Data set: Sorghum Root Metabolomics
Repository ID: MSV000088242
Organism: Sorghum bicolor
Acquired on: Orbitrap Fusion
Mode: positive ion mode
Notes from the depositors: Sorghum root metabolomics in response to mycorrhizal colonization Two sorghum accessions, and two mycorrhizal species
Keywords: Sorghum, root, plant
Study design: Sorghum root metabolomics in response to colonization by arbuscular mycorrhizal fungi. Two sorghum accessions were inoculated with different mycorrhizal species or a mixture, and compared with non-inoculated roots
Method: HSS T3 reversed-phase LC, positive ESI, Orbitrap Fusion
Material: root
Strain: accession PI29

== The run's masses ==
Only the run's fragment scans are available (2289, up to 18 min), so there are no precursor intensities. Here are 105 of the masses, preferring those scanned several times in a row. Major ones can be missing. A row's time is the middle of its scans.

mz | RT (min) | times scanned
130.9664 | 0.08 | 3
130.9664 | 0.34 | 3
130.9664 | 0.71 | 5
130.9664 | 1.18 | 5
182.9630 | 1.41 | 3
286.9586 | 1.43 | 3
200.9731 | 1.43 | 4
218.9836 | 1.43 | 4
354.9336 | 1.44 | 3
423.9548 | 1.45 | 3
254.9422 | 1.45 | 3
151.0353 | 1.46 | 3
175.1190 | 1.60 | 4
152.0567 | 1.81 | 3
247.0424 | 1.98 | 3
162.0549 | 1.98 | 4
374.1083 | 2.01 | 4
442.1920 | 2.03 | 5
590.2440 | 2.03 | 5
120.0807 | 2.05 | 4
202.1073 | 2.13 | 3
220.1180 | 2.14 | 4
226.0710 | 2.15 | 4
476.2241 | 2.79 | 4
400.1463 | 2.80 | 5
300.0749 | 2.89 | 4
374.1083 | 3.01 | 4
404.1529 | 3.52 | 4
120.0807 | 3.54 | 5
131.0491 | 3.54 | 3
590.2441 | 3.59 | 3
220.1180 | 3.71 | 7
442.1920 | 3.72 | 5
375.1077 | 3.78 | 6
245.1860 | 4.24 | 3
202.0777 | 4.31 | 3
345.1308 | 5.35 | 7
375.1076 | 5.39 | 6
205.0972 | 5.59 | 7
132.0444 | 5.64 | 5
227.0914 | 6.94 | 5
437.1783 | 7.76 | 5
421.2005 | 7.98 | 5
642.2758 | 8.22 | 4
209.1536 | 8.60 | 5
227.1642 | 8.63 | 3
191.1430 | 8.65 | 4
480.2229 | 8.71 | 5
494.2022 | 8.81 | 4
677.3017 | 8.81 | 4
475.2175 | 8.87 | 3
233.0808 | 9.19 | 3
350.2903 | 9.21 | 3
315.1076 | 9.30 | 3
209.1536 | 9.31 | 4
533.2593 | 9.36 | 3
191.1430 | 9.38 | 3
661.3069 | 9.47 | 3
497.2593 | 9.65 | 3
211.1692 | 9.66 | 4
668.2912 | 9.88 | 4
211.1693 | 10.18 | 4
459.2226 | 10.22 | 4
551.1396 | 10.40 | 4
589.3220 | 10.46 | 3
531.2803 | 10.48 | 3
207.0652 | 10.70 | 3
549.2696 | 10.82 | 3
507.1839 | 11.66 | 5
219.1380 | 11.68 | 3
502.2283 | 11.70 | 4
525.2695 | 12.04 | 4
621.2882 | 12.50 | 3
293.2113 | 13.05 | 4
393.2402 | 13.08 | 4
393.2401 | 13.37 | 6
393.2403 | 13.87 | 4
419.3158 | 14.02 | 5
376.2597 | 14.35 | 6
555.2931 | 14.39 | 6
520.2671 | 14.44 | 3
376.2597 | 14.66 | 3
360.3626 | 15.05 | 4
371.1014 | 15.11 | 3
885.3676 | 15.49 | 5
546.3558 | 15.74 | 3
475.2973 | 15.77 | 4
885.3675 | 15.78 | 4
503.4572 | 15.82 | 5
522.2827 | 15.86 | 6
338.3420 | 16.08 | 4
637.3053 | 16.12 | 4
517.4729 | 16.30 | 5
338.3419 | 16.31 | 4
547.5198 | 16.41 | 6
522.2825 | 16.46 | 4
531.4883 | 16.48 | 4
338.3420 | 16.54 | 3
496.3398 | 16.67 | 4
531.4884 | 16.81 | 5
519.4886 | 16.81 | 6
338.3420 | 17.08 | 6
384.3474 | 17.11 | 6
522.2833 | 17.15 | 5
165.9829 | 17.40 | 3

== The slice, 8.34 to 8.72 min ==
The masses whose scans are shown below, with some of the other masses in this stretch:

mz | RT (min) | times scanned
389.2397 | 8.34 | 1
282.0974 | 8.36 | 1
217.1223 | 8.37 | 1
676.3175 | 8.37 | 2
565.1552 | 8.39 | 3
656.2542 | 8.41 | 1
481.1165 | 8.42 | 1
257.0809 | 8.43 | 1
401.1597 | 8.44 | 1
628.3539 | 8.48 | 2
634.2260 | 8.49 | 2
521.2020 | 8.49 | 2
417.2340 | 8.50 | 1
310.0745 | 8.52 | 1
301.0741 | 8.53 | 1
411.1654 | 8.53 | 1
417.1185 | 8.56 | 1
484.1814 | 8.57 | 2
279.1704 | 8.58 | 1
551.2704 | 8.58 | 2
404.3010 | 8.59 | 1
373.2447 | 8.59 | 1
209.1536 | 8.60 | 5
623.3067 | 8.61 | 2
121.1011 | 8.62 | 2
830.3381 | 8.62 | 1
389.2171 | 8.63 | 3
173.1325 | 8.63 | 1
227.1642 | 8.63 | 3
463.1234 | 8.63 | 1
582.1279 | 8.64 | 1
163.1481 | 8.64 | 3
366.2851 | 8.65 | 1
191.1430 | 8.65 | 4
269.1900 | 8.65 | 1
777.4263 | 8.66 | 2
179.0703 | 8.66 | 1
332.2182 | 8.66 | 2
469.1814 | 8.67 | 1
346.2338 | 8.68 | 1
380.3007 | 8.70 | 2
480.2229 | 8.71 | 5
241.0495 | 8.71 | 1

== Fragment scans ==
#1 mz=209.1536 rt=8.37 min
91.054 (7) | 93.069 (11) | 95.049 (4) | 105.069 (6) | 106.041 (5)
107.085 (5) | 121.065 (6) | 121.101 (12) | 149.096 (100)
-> The ion is C13H21O2+.
Fragment ions:
- 149.096 C10H13O+ loss of C3H8O
- 121.101 C9H13+ loss of C4H8O2
- 121.065 C8H9O+ loss of C5H12O
- 107.085 C8H11+ loss of C5H10O2
- 105.069 C8H9+ loss of C5H12O2
- 95.049 C6H7O+ loss of C7H14O
- 93.069 C7H9+ loss of C6H12O2
- 91.054 C7H7+ loss of C6H14O2

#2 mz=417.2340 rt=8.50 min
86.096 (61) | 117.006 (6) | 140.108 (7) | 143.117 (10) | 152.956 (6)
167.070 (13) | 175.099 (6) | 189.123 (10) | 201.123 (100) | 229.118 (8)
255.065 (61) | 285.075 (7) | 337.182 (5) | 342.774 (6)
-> Best ion formula, uncertain: C18H33N4O7+. This spectrum alone may not be enough to confirm it.
Fragment ions:
- 229.118 C10H17N2O4+ loss of C8H16N2O3
- 201.123 C9H17N2O3+
- 189.123 C8H17N2O3+
- 167.070 C9H11O3+
- 143.117 C7H15N2O+
- 86.096 C5H12N+

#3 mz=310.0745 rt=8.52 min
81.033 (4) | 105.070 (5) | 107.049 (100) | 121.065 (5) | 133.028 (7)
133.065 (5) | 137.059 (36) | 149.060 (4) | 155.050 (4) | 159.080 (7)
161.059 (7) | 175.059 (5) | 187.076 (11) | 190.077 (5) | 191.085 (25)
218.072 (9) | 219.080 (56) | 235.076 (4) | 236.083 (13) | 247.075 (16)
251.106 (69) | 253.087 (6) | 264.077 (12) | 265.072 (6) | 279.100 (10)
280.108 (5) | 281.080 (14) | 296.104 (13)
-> Likely calcium adduct ion: CaC16H16NO3+.

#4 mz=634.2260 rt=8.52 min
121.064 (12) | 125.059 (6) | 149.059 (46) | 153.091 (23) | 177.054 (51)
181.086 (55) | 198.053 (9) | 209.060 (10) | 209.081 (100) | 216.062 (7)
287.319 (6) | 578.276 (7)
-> Small ions: 153.091 C9H13O2+, 125.059 C7H9O2+, 121.064 C8H9O+.

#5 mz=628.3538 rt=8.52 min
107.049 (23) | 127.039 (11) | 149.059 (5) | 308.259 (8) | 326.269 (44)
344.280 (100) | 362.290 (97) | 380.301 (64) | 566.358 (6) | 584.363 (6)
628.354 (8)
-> Best ion formula, uncertain: C28H54NO14+.

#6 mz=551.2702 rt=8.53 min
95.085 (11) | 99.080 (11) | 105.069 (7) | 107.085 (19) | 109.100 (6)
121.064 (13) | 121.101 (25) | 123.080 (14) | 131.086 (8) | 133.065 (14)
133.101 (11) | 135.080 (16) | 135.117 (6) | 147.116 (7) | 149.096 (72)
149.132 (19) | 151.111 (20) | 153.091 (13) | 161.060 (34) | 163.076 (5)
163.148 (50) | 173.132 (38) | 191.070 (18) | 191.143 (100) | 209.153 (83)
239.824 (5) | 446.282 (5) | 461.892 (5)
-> Likely formula C25H42O13 ([M+H]+, ion C25H43O13+).
Fragment ions:
- 209.153 C13H21O2+
- 191.143 C13H19O+
- 191.070 C11H11O3+
- 173.132 C13H17+
- 163.148 C12H19+
- 161.060 C10H9O2+
- 153.091 C9H13O2+
- 151.111 C10H15O+
- 149.132 C11H17+
- 149.096 C10H13O+
- 147.116 C11H15+
- 135.117 C10H15+
- 135.080 C9H11O+
- 133.101 C10H13+
- 133.065 C9H9O+
- 131.086 C10H11+
- 123.080 C8H11O+
- 121.101 C9H13+
- 121.064 C8H9O+
- 109.100 C8H13+
- 107.085 C8H11+
- 105.069 C8H9+
- 99.080 C6H11O+
- 95.085 C7H11+

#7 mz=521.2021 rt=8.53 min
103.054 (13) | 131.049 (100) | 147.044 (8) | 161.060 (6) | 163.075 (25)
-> The ion is C26H33O11+.
Fragment ions:
- 163.075 C10H11O2+
- 161.060 C10H9O2+
- 147.044 C9H7O2+
- 131.049 C9H7O+
- 103.054 C8H7+

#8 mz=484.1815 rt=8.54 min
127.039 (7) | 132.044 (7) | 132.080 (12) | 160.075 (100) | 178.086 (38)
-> The ion is C22H30NO11+.
Fragment ions:
- 178.086 C10H12NO2+
- 160.075 C10H10NO+
- 132.080 C9H10N+
- 132.044 C8H6NO+
- 127.039 C6H7O3+

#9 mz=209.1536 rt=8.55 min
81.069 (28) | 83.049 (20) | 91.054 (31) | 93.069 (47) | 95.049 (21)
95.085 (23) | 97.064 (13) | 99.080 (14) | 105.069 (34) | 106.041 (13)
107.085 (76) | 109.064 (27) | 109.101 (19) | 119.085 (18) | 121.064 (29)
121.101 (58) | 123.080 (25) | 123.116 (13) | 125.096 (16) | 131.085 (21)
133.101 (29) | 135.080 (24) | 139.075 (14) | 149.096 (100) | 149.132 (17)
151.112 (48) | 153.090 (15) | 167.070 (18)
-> The ion is C13H21O2+.
Fragment ions:
- 153.090 C9H13O2+ loss of C4H8
- 151.112 C10H15O+ loss of C3H6O
- 149.132 C11H17+ loss of C2H4O2
- 149.096 C10H13O+ loss of C3H8O
- 139.075 C8H11O2+ loss of C5H10
- 135.080 C9H11O+ loss of C4H10O
- 133.101 C10H13+ loss of C3H8O2
- 131.085 C10H11+
- 125.096 C8H13O+ loss of C5H8O
- 123.116 C9H15+ loss of C4H6O2
- 123.080 C8H11O+ loss of C5H10O
- 121.101 C9H13+ loss of C4H8O2
- 121.064 C8H9O+ loss of C5H12O
- 119.085 C9H11+ loss of C4H10O2
- 109.101 C8H13+ loss of C5H8O2
- 109.064 C7H9O+ loss of C6H12O
- 107.085 C8H11+ loss of C5H10O2
- 106.041 C7H6O+•
- 105.069 C8H9+ loss of C5H12O2
- 99.080 C6H11O+ loss of C7H10O
- 97.064 C6H9O+ loss of C7H12O
- 95.085 C7H11+ loss of C6H10O2
- 95.049 C6H7O+ loss of C7H14O
- 93.069 C7H9+ loss of C6H12O2
- 91.054 C7H7+ loss of C6H14O2
- 83.049 C5H7O+ loss of C8H14O
- 81.069 C6H9+ loss of C7H12O2

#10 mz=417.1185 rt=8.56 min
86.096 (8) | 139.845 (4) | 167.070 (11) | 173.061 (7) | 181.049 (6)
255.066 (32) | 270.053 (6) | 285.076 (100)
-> Tentatively Daidzin, O=c1c(-c2ccc(O)cc2)coc2cc(OC3OC(CO)C(O)C(O)C3O)ccc12 or a related isomer (C21H20O9, [M+H]+).
Structure candidates for C21H20O9 [M+H]+, most likely first:
- Daidzin, O=c1c(-c2ccc(O)cc2)coc2cc(OC3OC(CO)C(O)C(O)C3O)ccc12 (34%)
- O=c1cc(-c2ccccc2)oc2cc(OC3OC(CO)C(O)C(O)C3O)cc(O)c12 (5%)
- not listed (61%)
Fragment ions:
- 285.076 C16H13O5+ loss of C5H8O4
- 181.049 C9H9O4+
- 167.070 C9H11O3+

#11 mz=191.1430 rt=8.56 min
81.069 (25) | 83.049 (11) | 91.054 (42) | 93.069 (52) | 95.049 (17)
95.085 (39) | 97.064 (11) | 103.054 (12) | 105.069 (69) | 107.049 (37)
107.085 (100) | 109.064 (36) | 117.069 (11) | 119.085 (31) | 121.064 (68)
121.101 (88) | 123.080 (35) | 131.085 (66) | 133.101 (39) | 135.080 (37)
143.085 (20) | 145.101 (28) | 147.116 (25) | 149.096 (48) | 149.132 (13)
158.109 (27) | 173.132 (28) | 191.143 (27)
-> The ion is C13H19O+.
Fragment ions:
- 191.143 C13H19O+ (precursor)
- 173.132 C13H17+ loss of H2O
- 158.109 C12H14+•
- 149.132 C11H17+ loss of C2H2O
- 149.096 C10H13O+ loss of C3H6
- 147.116 C11H15+ loss of C2H4O
- 145.101 C11H13+ loss of C2H6O
- 143.085 C11H11+
- 135.080 C9H11O+ loss of C4H8
- 133.101 C10H13+ loss of C3H6O
- 131.085 C10H11+ loss of C3H8O
- 123.080 C8H11O+ loss of C5H8
- 121.101 C9H13+ loss of C4H6O
- 121.064 C8H9O+ loss of C5H10
- 119.085 C9H11+ loss of C4H8O
- 117.069 C9H9+ loss of C4H10O
- 109.064 C7H9O+ loss of C6H10
- 107.085 C8H11+ loss of C5H8O
- 107.049 C7H7O+ loss of C6H12
- 105.069 C8H9+ loss of C5H10O
- 103.054 C8H7+ loss of C5H12O
- 97.064 C6H9O+ loss of C7H10
- 95.085 C7H11+ loss of C6H8O
- 95.049 C6H7O+ loss of C7H12
- 93.069 C7H9+ loss of C6H10O
- 91.054 C7H7+ loss of C6H12O
- 83.049 C5H7O+ loss of C8H12
- 81.069 C6H9+ loss of C7H10O

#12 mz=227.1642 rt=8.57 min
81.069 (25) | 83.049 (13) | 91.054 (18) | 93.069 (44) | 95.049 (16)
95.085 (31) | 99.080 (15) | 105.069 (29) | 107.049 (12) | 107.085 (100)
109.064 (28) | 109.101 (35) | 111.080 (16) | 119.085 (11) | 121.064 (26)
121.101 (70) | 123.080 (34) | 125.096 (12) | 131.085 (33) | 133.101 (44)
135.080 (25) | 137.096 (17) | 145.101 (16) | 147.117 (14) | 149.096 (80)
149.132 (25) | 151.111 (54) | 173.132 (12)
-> Likely formula C13H22O3 ([M+H]+, ion C13H23O3+).
Fragment ions:
- 173.132 C13H17+ loss of 3 H2O
- 151.111 C10H15O+ loss of C3H8O2
- 149.132 C11H17+ loss of C2H6O3
- 149.096 C10H13O+
- 147.117 C11H15+
- 145.101 C11H13+
- 137.096 C9H13O+ loss of C4H10O2
- 133.101 C10H13+
- 131.085 C10H11+
- 125.096 C8H13O+ loss of C5H10O2
- 123.080 C8H11O+ loss of C5H12O2
- 121.101 C9H13+ loss of C4H10O3
- 121.064 C8H9O+
- 119.085 C9H11+
- 111.080 C7H11O+ loss of C6H12O2
- 109.101 C8H13+ loss of C5H10O3
- 109.064 C7H9O+ loss of C6H14O2
- 107.085 C8H11+ loss of C5H12O3
- 107.049 C7H7O+
- 105.069 C8H9+
- 99.080 C6H11O+ loss of C7H12O2
- 95.085 C7H11+ loss of C6H12O3
- 95.049 C6H7O+ loss of C7H16O2
- 93.069 C7H9+ loss of C6H14O3
- 91.054 C7H7+
- 83.049 C5H7O+ loss of C8H16O2
- 81.069 C6H9+ loss of C7H14O3

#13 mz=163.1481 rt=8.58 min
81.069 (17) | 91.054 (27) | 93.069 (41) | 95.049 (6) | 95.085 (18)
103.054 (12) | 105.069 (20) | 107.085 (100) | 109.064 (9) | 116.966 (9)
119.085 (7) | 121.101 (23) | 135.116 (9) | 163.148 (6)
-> The ion is C12H19+.
Fragment ions:
- 163.148 C12H19+ (precursor)
- 135.116 C10H15+ loss of C2H4
- 121.101 C9H13+ loss of C3H6
- 119.085 C9H11+ loss of C3H8
- 107.085 C8H11+ loss of C4H8
- 105.069 C8H9+ loss of C4H10
- 95.085 C7H11+ loss of C5H8
- 93.069 C7H9+ loss of C5H10
- 91.054 C7H7+ loss of C5H12
- 81.069 C6H9+ loss of C6H10

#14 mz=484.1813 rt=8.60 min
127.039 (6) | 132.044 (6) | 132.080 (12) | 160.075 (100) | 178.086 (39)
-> The ion is C22H30NO11+.
Fragment ions:
- 178.086 C10H12NO2+
- 160.075 C10H10NO+
- 132.080 C9H10N+
- 132.044 C8H6NO+
- 127.039 C6H7O3+

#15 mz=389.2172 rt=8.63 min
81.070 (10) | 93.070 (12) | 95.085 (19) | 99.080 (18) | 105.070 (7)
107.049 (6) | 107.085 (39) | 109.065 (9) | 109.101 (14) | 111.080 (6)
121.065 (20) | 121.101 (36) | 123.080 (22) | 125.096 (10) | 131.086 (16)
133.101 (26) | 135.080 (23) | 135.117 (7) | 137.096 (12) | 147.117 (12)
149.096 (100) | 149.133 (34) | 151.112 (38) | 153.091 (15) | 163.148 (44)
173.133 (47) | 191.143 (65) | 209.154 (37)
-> Likely formula C19H32O8 ([M+H]+, ion C19H33O8+). Likely class: Fatty Acyls.
Fragment ions:
- 209.154 C13H21O2+ loss of C6H12O6
- 191.143 C13H19O+ loss of C6H14O7
- 173.133 C13H17+
- 163.148 C12H19+
- 153.091 C9H13O2+
- 151.112 C10H15O+
- 149.133 C11H17+
- 149.096 C10H13O+
- 147.117 C11H15+
- 137.096 C9H13O+
- 135.117 C10H15+
- 135.080 C9H11O+
- 133.101 C10H13+
- 131.086 C10H11+
- 125.096 C8H13O+
- 123.080 C8H11O+
- 121.101 C9H13+
- 121.065 C8H9O+
- 111.080 C7H11O+
- 109.101 C8H13+
- 109.065 C7H9O+
- 107.085 C8H11+
- 107.049 C7H7O+
- 105.070 C8H9+
- 99.080 C6H11O+
- 95.085 C7H11+
- 93.070 C7H9+
- 81.070 C6H9+

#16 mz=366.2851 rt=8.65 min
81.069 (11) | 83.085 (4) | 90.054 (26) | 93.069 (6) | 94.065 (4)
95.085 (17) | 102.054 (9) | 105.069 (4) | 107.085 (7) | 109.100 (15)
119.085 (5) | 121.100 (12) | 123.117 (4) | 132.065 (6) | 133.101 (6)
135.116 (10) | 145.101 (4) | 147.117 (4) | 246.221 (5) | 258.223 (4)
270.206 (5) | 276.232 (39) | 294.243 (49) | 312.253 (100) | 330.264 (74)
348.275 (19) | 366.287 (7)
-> Likely formula C18H39NO6 ([M+H]+, ion C18H40NO6+).
Fragment ions:
- 366.287 C18H40NO6+ (precursor)
- 312.253 C18H34NO3+ loss of 3 H2O
- 294.243 C18H32NO2+
- 276.232 C18H30NO+
- 246.221 C17H28N+
- 147.117 C11H15+
- 145.101 C11H13+
- 135.116 C10H15+
- 133.101 C10H13+
- 132.065 C5H10NO3+
- 123.117 C9H15+
- 121.100 C9H13+
- 119.085 C9H11+
- 109.100 C8H13+
- 107.085 C8H11+
- 105.069 C8H9+
- 102.054 C4H8NO2+
- 95.085 C7H11+
- 94.065 C6H8N+
- 93.069 C7H9+
- 90.054 C3H8NO2+
- 83.085 C6H11+
- 81.069 C6H9+

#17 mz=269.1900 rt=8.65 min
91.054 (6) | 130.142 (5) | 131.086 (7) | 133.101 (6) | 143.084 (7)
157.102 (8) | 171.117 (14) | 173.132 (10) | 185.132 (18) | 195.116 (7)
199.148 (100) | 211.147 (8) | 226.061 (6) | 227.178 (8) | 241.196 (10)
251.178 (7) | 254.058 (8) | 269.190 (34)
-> The ion is C19H25O+.
Fragment ions:
- 269.190 C19H25O+ (precursor)
- 251.178 C19H23+ loss of H2O
- 227.178 C17H23+ loss of C2H2O
- 211.147 C16H19+ loss of C3H6O
- 199.148 C15H19+ loss of C4H6O
- 195.116 C15H15+ loss of C4H10O
- 185.132 C14H17+ loss of C5H8O
- 173.132 C13H17+ loss of C6H8O
- 171.117 C13H15+ loss of C6H10O
- 157.102 C12H13+ loss of C7H12O
- 143.084 C11H11+ loss of C8H14O
- 133.101 C10H13+ loss of C9H12O
- 131.086 C10H11+ loss of C9H14O
- 91.054 C7H7+ loss of C12H18O

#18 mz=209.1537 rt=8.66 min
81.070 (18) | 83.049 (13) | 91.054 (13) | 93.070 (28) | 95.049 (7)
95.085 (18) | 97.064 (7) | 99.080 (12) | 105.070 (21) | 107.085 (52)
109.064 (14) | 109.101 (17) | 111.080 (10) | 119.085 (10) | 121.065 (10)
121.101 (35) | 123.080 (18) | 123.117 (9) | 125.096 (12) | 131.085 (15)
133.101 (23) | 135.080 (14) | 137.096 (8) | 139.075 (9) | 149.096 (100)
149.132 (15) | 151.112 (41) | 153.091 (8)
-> Elutes with scan 12, and the two masses fit one molecule, C13H22O3, as [M+H]+ there and [M+H-H2O]+ here. So this ion is probably C13H21O2+.
Fragment ions:
- 153.091 C9H13O2+ loss of C4H8
- 151.112 C10H15O+ loss of C3H6O
- 149.132 C11H17+ loss of C2H4O2
- 149.096 C10H13O+ loss of C3H8O
- 139.075 C8H11O2+ loss of C5H10
- 137.096 C9H13O+ loss of C4H8O
- 135.080 C9H11O+ loss of C4H10O
- 133.101 C10H13+ loss of C3H8O2
- 131.085 C10H11+
- 125.096 C8H13O+ loss of C5H8O
- 123.117 C9H15+ loss of C4H6O2
- 123.080 C8H11O+ loss of C5H10O
- 121.101 C9H13+ loss of C4H8O2
- 121.065 C8H9O+ loss of C5H12O
- 119.085 C9H11+ loss of C4H10O2
- 111.080 C7H11O+ loss of C6H10O
- 109.101 C8H13+ loss of C5H8O2
- 109.064 C7H9O+ loss of C6H12O
- 107.085 C8H11+ loss of C5H10O2
- 105.070 C8H9+ loss of C5H12O2
- 99.080 C6H11O+ loss of C7H10O
- 97.064 C6H9O+ loss of C7H12O
- 95.085 C7H11+ loss of C6H10O2
- 95.049 C6H7O+ loss of C7H14O
- 93.070 C7H9+ loss of C6H12O2
- 91.054 C7H7+ loss of C6H14O2
- 83.049 C5H7O+ loss of C8H14O
- 81.070 C6H9+ loss of C7H12O2

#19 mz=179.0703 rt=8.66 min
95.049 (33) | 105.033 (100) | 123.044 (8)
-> The ion is C10H11O3+.
Fragment ions:
- 123.044 C7H7O2+ loss of C3H4O
- 105.033 C7H5O+ loss of C3H6O2
- 95.049 C6H7O+ loss of C4H4O2

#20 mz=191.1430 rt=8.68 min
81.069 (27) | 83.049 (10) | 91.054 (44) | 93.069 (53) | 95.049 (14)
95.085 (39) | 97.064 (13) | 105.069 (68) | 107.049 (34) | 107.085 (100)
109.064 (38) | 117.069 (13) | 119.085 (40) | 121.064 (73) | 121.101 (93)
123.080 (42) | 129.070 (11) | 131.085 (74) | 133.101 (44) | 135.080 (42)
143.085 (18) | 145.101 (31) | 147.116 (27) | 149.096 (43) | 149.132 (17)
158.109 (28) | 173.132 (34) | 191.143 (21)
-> Appears at about the same time as scan 12, and the two masses fit one molecule, C13H22O3, as [M+H]+ there and [M+H-2H2O]+ here. So this ion is probably C13H19O+.
Fragment ions:
- 191.143 C13H19O+ (precursor)
- 173.132 C13H17+ loss of H2O
- 158.109 C12H14+•
- 149.132 C11H17+ loss of C2H2O
- 149.096 C10H13O+ loss of C3H6
- 147.116 C11H15+ loss of C2H4O
- 145.101 C11H13+ loss of C2H6O
- 143.085 C11H11+
- 135.080 C9H11O+ loss of C4H8
- 133.101 C10H13+ loss of C3H6O
- 131.085 C10H11+ loss of C3H8O
- 129.070 C10H9+
- 123.080 C8H11O+ loss of C5H8
- 121.101 C9H13+ loss of C4H6O
- 121.064 C8H9O+ loss of C5H10
- 119.085 C9H11+ loss of C4H8O
- 117.069 C9H9+ loss of C4H10O
- 109.064 C7H9O+ loss of C6H10
- 107.085 C8H11+ loss of C5H8O
- 107.049 C7H7O+ loss of C6H12
- 105.069 C8H9+ loss of C5H10O
- 97.064 C6H9O+ loss of C7H10
- 95.085 C7H11+ loss of C6H8O
- 95.049 C6H7O+ loss of C7H12
- 93.069 C7H9+ loss of C6H10O
- 91.054 C7H7+ loss of C6H12O
- 83.049 C5H7O+ loss of C8H12
- 81.069 C6H9+ loss of C7H10O

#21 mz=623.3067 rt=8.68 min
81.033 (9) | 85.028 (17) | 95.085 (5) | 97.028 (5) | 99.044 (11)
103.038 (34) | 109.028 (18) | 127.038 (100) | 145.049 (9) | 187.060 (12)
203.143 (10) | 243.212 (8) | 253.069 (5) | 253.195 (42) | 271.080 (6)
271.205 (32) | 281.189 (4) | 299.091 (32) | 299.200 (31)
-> The ion is C32H47O12+.
Fragment ions:
- 299.200 C20H27O2+
- 299.091 C17H15O5+
- 281.189 C20H25O+
- 271.205 C19H27O+
- 271.080 C12H15O7+
- 253.195 C19H25+
- 253.069 C12H13O6+
- 203.143 C14H19O+
- 187.060 C8H11O5+
- 145.049 C6H9O4+
- 127.038 C6H7O3+
- 109.028 C6H5O2+
- 103.038 C4H7O3+
- 99.044 C5H7O2+
- 97.028 C5H5O2+
- 95.085 C7H11+
- 85.028 C4H5O2+
- 81.033 C5H5O+

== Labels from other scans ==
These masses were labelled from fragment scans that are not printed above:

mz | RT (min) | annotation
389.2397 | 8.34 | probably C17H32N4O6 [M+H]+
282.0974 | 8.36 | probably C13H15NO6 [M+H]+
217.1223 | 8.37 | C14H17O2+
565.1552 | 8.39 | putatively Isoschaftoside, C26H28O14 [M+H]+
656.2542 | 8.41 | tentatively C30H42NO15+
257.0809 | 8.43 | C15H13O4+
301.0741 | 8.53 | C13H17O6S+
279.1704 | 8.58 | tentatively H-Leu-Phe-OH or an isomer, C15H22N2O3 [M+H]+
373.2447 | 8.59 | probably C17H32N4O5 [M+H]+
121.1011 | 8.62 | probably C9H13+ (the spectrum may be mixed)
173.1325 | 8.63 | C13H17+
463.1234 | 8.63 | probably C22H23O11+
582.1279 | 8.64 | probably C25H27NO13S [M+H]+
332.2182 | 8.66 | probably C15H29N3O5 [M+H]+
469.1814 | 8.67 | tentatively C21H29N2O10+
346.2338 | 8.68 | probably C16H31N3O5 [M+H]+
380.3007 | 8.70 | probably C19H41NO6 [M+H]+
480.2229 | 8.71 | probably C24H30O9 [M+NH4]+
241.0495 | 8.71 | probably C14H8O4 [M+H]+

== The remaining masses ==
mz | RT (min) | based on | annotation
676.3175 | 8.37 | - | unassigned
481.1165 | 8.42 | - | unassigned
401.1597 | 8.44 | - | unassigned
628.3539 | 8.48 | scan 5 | tentatively C28H54NO14+
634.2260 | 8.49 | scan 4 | unassigned
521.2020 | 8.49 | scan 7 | C26H33O11+
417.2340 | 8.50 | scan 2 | tentatively C18H33N4O7+
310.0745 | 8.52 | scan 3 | probably a calcium adduct ion
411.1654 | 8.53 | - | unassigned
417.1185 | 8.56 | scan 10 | tentatively Daidzin or an isomer, C21H20O9 [M+H]+
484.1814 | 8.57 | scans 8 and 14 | C22H30NO11+
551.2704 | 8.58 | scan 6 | probably C25H42O13 [M+H]+
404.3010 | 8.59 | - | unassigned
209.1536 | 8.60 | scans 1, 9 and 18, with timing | probably [M+H-H2O]+ of the molecule that gives 227.1642 (C13H22O3)
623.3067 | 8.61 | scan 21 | C32H47O12+
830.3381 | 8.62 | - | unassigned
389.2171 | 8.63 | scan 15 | probably C19H32O8 [M+H]+
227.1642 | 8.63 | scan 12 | probably C13H22O3 [M+H]+
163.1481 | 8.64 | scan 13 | C12H19+
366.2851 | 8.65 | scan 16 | probably C18H39NO6 [M+H]+
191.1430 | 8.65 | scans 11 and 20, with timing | probably [M+H-2H2O]+ of the molecule that gives 227.1642 (C13H22O3)
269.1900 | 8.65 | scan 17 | C19H25O+
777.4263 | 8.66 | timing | probably [2M+H]+ of the molecule that gives 389.2171 (C19H32O8)
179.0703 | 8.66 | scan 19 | C10H11O3+

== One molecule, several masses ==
- At 8.63 min, 2 masses probably come from one molecule, C19H32O8: 389.2171 [M+H]+ and 777.4263 [2M+H]+.
- At 8.63 min, 3 masses probably come from one molecule, C13H22O3: 227.1642 [M+H]+, 209.1536 [M+H-H2O]+ and 191.1430 [M+H-2H2O]+.